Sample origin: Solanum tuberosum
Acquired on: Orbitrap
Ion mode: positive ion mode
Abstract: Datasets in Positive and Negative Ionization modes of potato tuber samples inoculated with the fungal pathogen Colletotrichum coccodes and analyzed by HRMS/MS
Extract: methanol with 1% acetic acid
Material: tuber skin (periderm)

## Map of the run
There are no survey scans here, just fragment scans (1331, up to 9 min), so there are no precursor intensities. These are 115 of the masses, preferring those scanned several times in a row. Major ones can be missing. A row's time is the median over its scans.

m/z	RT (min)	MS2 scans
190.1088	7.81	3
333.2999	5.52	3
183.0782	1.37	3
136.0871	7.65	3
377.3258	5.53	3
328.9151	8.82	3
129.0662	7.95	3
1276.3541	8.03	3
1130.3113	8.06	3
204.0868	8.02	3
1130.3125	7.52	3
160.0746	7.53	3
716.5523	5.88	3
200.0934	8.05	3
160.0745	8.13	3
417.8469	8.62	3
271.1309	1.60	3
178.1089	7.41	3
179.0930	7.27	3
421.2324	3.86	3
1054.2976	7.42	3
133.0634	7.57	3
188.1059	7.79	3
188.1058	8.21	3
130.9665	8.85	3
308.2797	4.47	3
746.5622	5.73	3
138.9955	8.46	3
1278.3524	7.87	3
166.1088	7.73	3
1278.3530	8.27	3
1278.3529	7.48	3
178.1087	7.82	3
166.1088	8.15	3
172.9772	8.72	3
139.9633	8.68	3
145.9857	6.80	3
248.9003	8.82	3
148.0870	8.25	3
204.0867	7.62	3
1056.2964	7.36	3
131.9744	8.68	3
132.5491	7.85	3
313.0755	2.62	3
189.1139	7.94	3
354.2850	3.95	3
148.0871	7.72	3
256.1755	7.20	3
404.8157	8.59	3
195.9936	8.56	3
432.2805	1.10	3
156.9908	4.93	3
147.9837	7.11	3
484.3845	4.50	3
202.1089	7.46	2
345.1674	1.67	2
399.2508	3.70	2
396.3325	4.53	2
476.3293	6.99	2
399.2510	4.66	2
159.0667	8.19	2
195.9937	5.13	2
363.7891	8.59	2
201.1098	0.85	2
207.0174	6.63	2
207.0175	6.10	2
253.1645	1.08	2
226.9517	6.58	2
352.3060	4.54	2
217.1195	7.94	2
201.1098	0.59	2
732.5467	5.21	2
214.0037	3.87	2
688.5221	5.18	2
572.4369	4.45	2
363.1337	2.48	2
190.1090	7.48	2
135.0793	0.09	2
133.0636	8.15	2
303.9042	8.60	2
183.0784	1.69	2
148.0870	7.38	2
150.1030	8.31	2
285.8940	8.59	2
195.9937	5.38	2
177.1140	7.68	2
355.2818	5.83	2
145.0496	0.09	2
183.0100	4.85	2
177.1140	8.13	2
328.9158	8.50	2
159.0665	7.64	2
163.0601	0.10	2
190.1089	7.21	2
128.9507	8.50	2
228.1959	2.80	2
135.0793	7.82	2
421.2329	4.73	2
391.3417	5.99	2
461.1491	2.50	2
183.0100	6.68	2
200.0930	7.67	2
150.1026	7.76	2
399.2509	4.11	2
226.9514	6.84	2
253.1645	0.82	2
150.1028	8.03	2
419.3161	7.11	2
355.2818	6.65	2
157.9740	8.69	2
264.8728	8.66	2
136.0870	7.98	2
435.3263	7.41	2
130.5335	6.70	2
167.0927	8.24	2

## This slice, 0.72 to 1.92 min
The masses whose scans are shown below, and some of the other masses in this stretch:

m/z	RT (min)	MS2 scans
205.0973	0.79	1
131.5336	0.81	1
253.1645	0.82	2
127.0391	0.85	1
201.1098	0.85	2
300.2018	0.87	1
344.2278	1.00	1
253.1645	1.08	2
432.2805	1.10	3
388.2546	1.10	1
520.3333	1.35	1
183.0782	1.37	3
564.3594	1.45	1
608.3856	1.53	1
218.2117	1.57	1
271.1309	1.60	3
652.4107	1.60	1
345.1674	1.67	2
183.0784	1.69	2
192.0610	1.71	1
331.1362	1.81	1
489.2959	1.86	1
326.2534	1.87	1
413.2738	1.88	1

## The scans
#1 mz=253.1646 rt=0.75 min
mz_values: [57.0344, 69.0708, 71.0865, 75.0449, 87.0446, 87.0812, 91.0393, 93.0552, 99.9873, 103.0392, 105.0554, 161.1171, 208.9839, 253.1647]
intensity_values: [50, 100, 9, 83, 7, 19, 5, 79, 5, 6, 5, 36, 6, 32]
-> C11H25O6+; most likely C11H24O6 as [M+H]+. No structure assigned. Class: Glycerolipids.
Structure candidates for C11H24O6 [M+H]+, most likely first:
  CC(C)(COCC(O)CO)COCC(O)CO 18%
  3-[5-(2,3-dihydroxypropoxy)pentoxy]propane-1,2-diol, OCC(O)COCCCCCOCC(O)CO 13%
  3-[2-(2,3-dihydroxypropoxymethyl)butoxy]propane-1,2-diol, CCC(COCC(O)CO)COCC(O)CO 7%
  other 62%
Fragment ions:
  57.0344 C3H5O+
  69.0708 C5H9+
  71.0865 C5H11+ (loss of C6H14O6)
  75.0449 C3H7O2+ (loss of C8H18O4)
  87.0446 C4H7O2+
  87.0812 C5H11O+ (loss of C6H14O5)
  91.0393 C3H7O3+ (loss of C8H18O3)
  93.0552 C3H9O3+ (loss of C8H16O3)
  103.0392 C4H7O3+
  105.0554 C4H9O3+ (loss of C7H16O3)
  161.1171 C8H17O3+ (loss of C3H8O3)
  253.1647 precursor

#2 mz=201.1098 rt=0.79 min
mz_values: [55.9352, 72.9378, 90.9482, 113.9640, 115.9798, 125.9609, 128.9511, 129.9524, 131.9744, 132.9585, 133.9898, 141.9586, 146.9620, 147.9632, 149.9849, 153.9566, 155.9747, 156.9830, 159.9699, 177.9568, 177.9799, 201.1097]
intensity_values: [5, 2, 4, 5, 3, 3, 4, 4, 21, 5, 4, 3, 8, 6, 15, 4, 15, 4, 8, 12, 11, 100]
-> Reads as inorganic or metal-containing ion.

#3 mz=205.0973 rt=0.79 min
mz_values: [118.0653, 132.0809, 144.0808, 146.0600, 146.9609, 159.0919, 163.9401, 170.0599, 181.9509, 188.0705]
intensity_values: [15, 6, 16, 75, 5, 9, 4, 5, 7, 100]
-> Likely Tryptophan, NC(Cc1c[nH]c2ccccc12)C(=O)O (C11H12N2O2, [M+H]+). Class: Indoles and derivatives.
Structure candidates for C11H12N2O2 [M+H]+, most likely first:
  Tryptophan, NC(Cc1c[nH]c2ccccc12)C(=O)O 83%
  other 17%
Fragment ions:
  118.0653 C8H8N+ (*c1c[nH]c2ccccc12)
  132.0809 C9H10N+ (*Cc1c[nH]c2ccccc12)
  144.0808 C10H10N+ (loss of CH3NO2)
  146.0600 C9H8NO+ (loss of C2H5NO)
  159.0919 C10H11N2+ tryptophan immonium
  170.0599 C11H8NO+ (loss of H2O + NH3)
  188.0705 C11H10NO2+ (loss of NH3)

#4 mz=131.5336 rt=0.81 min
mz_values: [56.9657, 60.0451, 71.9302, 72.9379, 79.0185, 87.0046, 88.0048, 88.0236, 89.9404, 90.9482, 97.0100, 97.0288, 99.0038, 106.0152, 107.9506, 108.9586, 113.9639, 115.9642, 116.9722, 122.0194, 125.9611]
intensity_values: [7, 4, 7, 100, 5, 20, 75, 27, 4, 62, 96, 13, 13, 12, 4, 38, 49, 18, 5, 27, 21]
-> Reads as inorganic or metal-containing ion.

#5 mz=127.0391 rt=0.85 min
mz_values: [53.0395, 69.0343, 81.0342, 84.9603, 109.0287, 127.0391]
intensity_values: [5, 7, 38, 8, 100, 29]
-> Ion formula C6H7O3+; adduct and structure open.
Fragment ions:
  53.0395 C4H5+ (loss of C2H2O3)
  69.0343 C4H5O+ (loss of C2H2O2)
  81.0342 C5H5O+ (loss of CH2O2)
  109.0287 C6H5O2+ (loss of H2O)
  127.0391 precursor

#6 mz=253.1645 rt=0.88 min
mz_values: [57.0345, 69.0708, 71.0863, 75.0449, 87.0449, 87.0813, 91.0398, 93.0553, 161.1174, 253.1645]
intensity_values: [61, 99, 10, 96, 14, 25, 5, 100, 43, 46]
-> C11H25O6+; most likely C11H24O6 as [M+H]+. No structure assigned. Class: Glycerolipids.
Structure candidates for C11H24O6 [M+H]+, most likely first:
  CC(C)(COCC(O)CO)COCC(O)CO 18%
  3-[5-(2,3-dihydroxypropoxy)pentoxy]propane-1,2-diol, OCC(O)COCCCCCOCC(O)CO 13%
  3-[2-(2,3-dihydroxypropoxymethyl)butoxy]propane-1,2-diol, CCC(COCC(O)CO)COCC(O)CO 7%
  other 62%
Fragment ions:
  57.0345 C3H5O+
  69.0708 C5H9+
  71.0863 C5H11+ (loss of C6H14O6)
  75.0449 C3H7O2+ (loss of C8H18O4)
  87.0449 C4H7O2+
  87.0813 C5H11O+ (loss of C6H14O5)
  91.0398 C3H7O3+ (loss of C8H18O3)
  93.0553 C3H9O3+ (loss of C8H16O3)
  161.1174 C8H17O3+ (loss of C3H8O3)
  253.1645 precursor

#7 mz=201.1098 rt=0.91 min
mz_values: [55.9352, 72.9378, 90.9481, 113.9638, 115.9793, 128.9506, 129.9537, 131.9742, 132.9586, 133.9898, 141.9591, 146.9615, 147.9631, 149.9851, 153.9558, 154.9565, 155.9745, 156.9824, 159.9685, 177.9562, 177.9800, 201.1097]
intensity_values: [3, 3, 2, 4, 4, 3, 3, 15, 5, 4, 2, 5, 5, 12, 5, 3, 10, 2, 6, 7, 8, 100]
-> Reads as inorganic or metal-containing ion.

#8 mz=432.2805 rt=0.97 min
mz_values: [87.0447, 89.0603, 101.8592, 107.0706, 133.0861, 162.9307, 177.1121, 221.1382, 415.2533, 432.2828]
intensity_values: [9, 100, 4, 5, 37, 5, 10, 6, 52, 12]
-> Likely Nonaethylene glycol, OCCOCCOCCOCCOCCOCCOCCOCCOCCO (C18H38O10, [M+NH4]+). Class: Organooxygen compounds.
Structure candidates for C18H38O10 [M+NH4]+, most likely first:
  Nonaethylene glycol, OCCOCCOCCOCCOCCOCCOCCOCCOCCO 87%
  other 13%
Fragment ions:
  87.0447 C4H7O2+
  89.0603 C4H9O2+ (*CCOCCO)
  107.0706 C4H11O3+ (*OCCOCCO)
  133.0861 C6H13O3+ (*CCOCCOCCO)
  177.1121 C8H17O4+ (*CCOCCOCCOCCO)
  432.2828 precursor

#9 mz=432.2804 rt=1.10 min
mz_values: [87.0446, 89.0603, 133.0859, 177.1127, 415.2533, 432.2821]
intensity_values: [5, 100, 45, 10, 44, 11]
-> Likely Nonaethylene glycol, OCCOCCOCCOCCOCCOCCOCCOCCOCCO (C18H38O10, [M+NH4]+). Class: Organooxygen compounds.
Structure candidates for C18H38O10 [M+NH4]+, most likely first:
  Nonaethylene glycol, OCCOCCOCCOCCOCCOCCOCCOCCOCCO 87%
  other 13%
Fragment ions:
  87.0446 C4H7O2+
  89.0603 C4H9O2+ (*CCOCCO)
  133.0859 C6H13O3+ (*CCOCCOCCO)
  177.1127 C8H17O4+ (*CCOCCOCCOCCO)
  432.2821 precursor

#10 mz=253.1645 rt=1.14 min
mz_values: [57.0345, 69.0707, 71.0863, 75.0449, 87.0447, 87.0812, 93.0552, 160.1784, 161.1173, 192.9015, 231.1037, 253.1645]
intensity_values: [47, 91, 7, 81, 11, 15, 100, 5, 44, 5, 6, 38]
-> C11H25O6+; most likely C11H24O6 as [M+H]+. No structure assigned. Class: Glycerolipids.
Structure candidates for C11H24O6 [M+H]+, most likely first:
  CC(C)(COCC(O)CO)COCC(O)CO 18%
  3-[5-(2,3-dihydroxypropoxy)pentoxy]propane-1,2-diol, OCC(O)COCCCCCOCC(O)CO 13%
  3-[2-(2,3-dihydroxypropoxymethyl)butoxy]propane-1,2-diol, CCC(COCC(O)CO)COCC(O)CO 7%
  other 62%
Fragment ions:
  57.0345 C3H5O+
  69.0707 C5H9+
  71.0863 C5H11+ (loss of C6H14O6)
  75.0449 C3H7O2+ (loss of C8H18O4)
  87.0447 C4H7O2+
  87.0812 C5H11O+ (loss of C6H14O5)
  93.0552 C3H9O3+ (loss of C8H16O3)
  161.1173 C8H17O3+ (loss of C3H8O3)
  253.1645 precursor

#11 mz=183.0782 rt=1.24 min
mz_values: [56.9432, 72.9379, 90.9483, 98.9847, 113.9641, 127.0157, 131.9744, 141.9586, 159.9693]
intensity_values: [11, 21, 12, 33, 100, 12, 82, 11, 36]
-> Tentative composition C6H16O4P+. Much of the strong signal is not assigned to this ion.

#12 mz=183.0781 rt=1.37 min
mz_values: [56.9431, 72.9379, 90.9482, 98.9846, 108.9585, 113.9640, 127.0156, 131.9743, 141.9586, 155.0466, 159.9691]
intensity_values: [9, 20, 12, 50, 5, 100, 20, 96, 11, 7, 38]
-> Tentative composition C6H16O4P+. This scan alone may not settle the call. Much of the strong signal is not assigned to this ion.

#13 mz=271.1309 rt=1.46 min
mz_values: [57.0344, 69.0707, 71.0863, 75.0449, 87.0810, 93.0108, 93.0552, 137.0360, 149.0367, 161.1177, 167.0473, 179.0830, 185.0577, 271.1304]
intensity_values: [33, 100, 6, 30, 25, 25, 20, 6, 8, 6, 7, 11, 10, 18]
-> Low-mass fragments fit 161.1177 C8H17O3+, 93.0552 C3H9O3+, 87.0810 C5H11O+, 75.0449 C3H7O2+, 71.0863 C5H11+, 69.0707 C5H9+.

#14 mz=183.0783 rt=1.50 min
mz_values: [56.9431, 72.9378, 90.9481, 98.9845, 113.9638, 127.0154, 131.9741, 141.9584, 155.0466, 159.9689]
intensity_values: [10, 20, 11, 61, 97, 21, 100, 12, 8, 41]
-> Tentative composition C6H16O4P+. The call may need more than this one scan. Much of the strong signal is not assigned to this ion.

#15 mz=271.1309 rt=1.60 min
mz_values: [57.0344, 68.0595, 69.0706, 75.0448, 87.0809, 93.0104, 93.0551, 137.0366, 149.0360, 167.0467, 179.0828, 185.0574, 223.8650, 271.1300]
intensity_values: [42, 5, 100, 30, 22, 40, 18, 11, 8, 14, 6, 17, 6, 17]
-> Low-mass fragments fit 93.0551 C3H9O3+, 87.0809 C5H11O+, 75.0448 C3H7O2+, 69.0706 C5H9+.

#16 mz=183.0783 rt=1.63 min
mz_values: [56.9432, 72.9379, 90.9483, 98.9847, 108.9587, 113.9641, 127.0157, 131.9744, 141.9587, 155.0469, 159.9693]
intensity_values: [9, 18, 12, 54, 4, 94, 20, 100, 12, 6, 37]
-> Tentative composition C6H16O4P+. The call may need more than this one scan. Much of the strong signal is not assigned to this ion.

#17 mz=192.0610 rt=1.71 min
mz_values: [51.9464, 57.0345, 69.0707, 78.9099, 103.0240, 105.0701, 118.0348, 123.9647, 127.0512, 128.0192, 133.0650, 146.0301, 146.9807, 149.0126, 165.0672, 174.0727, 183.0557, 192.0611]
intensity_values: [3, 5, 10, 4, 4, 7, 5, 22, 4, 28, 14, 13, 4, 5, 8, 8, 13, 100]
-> Low-mass fragments fit 127.0512 C5H7N2O2+, 105.0701 C8H9+.

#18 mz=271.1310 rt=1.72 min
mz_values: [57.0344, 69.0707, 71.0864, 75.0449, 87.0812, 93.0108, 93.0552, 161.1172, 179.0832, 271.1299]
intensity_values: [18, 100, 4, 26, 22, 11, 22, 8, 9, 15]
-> Ranked ion formulas (unconfirmed): C10H24O6P+ 0.61. The first would be C10H23O6P as [M+H]+. If C10H24O6P+: peaks explained: 179.0832 C7H16O3P+, 161.1172 C8H17O3+, 93.0552 C3H9O3+, 87.0812 C5H11O+, 75.0449 C3H7O2+, 71.0864 C5H11+, 69.0707 C5H9+, 57.0344 C3H5O+.

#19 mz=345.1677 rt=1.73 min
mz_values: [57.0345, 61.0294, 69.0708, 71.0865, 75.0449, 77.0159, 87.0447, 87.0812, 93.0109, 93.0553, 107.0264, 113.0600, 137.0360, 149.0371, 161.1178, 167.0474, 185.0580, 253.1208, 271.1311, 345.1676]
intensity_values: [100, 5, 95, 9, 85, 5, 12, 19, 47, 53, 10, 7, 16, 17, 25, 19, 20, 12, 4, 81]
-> Low-mass fragments fit 161.1178 C8H17O3+, 113.0600 C6H9O2+, 93.0553 C3H9O3+, 87.0812 C5H11O+, 87.0447 C4H7O2+, 75.0449 C3H7O2+.

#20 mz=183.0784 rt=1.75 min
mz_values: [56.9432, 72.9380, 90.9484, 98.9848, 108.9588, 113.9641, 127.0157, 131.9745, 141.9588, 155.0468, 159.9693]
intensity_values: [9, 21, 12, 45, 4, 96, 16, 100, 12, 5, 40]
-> Tentative composition C6H16O4P+. This scan alone may not settle the call. Much of the strong signal is not assigned to this ion.

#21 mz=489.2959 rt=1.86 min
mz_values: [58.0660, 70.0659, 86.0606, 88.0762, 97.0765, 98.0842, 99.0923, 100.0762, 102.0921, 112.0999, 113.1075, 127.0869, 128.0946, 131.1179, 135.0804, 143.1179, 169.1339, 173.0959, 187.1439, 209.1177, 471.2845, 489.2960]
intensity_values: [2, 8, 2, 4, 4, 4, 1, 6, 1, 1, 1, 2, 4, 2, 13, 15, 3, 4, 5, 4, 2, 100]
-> Low-mass fragments fit 169.1339 C9H17N2O+, 127.0869 C6H11N2O+, 113.1075 C6H13N2+, 102.0921 C5H12NO+, 100.0762 C5H10NO+, 99.0923 C5H11N2+, 97.0765 C5H9N2+, 88.0762 C4H10NO+, 86.0606 C4H8NO+, 70.0659 C4H8N+. Often a marker: 70.0659 (proline immonium); isomers are possible.

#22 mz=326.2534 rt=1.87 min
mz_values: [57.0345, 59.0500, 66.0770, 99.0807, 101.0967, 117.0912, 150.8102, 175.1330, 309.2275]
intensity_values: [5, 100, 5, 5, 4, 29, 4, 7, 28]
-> Likely PPG (5), CC(O)COC(C)COC(C)COC(C)COC(C)CO (C15H32O6, [M+NH4]+). Class: Organooxygen compounds.
Structure candidates for C15H32O6 [M+NH4]+, most likely first:
  PPG (5), CC(O)COC(C)COC(C)COC(C)COC(C)CO 70%
  OCCCOCCCOCCCOCCCOCCCO 9%
  CC(O)COCC(C)OC(C)COCC(C)OC(C)CO 3%
  other 18%
Fragment ions:
  57.0345 C3H5O+
  59.0500 C3H7O+
  99.0807 C6H11O+
  101.0967 C6H13O+
  117.0912 C6H13O2+
  175.1330 C9H19O3+
  309.2275 C15H33O6+ (loss of NH3)

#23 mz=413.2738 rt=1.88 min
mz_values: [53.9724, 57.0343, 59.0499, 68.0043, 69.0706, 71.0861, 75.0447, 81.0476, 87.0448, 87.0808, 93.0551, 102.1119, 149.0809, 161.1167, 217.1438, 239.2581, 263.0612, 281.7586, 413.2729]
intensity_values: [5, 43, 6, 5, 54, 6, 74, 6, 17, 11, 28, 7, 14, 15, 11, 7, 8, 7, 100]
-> Ranked ion formulas (unconfirmed): C19H41O9+ 0.26. Low-mass fragments fit 93.0551 C3H9O3+, 87.0808 C5H11O+, 87.0448 C4H7O2+, 75.0447 C3H7O2+, 71.0861 C5H11+, 69.0706 C5H9+, 59.0499 C3H7O+, 57.0343 C3H5O+.

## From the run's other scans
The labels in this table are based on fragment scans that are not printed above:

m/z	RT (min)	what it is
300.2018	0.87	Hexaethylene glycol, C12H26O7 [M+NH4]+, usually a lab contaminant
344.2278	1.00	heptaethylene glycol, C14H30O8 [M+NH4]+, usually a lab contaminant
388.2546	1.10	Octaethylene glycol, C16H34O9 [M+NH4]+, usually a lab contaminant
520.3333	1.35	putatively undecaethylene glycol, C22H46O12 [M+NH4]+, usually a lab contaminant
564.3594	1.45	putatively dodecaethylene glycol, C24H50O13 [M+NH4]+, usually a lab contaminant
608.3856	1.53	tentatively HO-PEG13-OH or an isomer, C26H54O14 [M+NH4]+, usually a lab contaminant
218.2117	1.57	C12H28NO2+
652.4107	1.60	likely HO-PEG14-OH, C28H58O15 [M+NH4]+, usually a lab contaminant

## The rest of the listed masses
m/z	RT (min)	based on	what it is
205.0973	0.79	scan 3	likely Tryptophan, C11H12N2O2 [M+H]+
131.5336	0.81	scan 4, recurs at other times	probably an inorganic or metal-containing ion (perhaps background, or a peak's tail)
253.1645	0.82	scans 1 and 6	probably C11H24O6 [M+H]+
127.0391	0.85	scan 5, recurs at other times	C6H7O3+ (perhaps background, or a peak's tail)
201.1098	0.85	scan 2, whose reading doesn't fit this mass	unassigned
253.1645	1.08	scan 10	probably C11H24O6 [M+H]+
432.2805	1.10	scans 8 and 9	likely Nonaethylene glycol, C18H38O10 [M+NH4]+, usually a lab contaminant
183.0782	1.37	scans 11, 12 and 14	tentatively C6H16O4P+ (the spectrum may be mixed)
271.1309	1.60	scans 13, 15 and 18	unassigned
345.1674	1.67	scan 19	unassigned
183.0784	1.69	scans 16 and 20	tentatively C6H16O4P+ (the spectrum may be mixed)
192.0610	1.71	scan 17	unassigned
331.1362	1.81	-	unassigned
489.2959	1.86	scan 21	unassigned
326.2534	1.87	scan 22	likely PPG (5), C15H32O6 [M+NH4]+, usually a lab contaminant
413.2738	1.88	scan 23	unassigned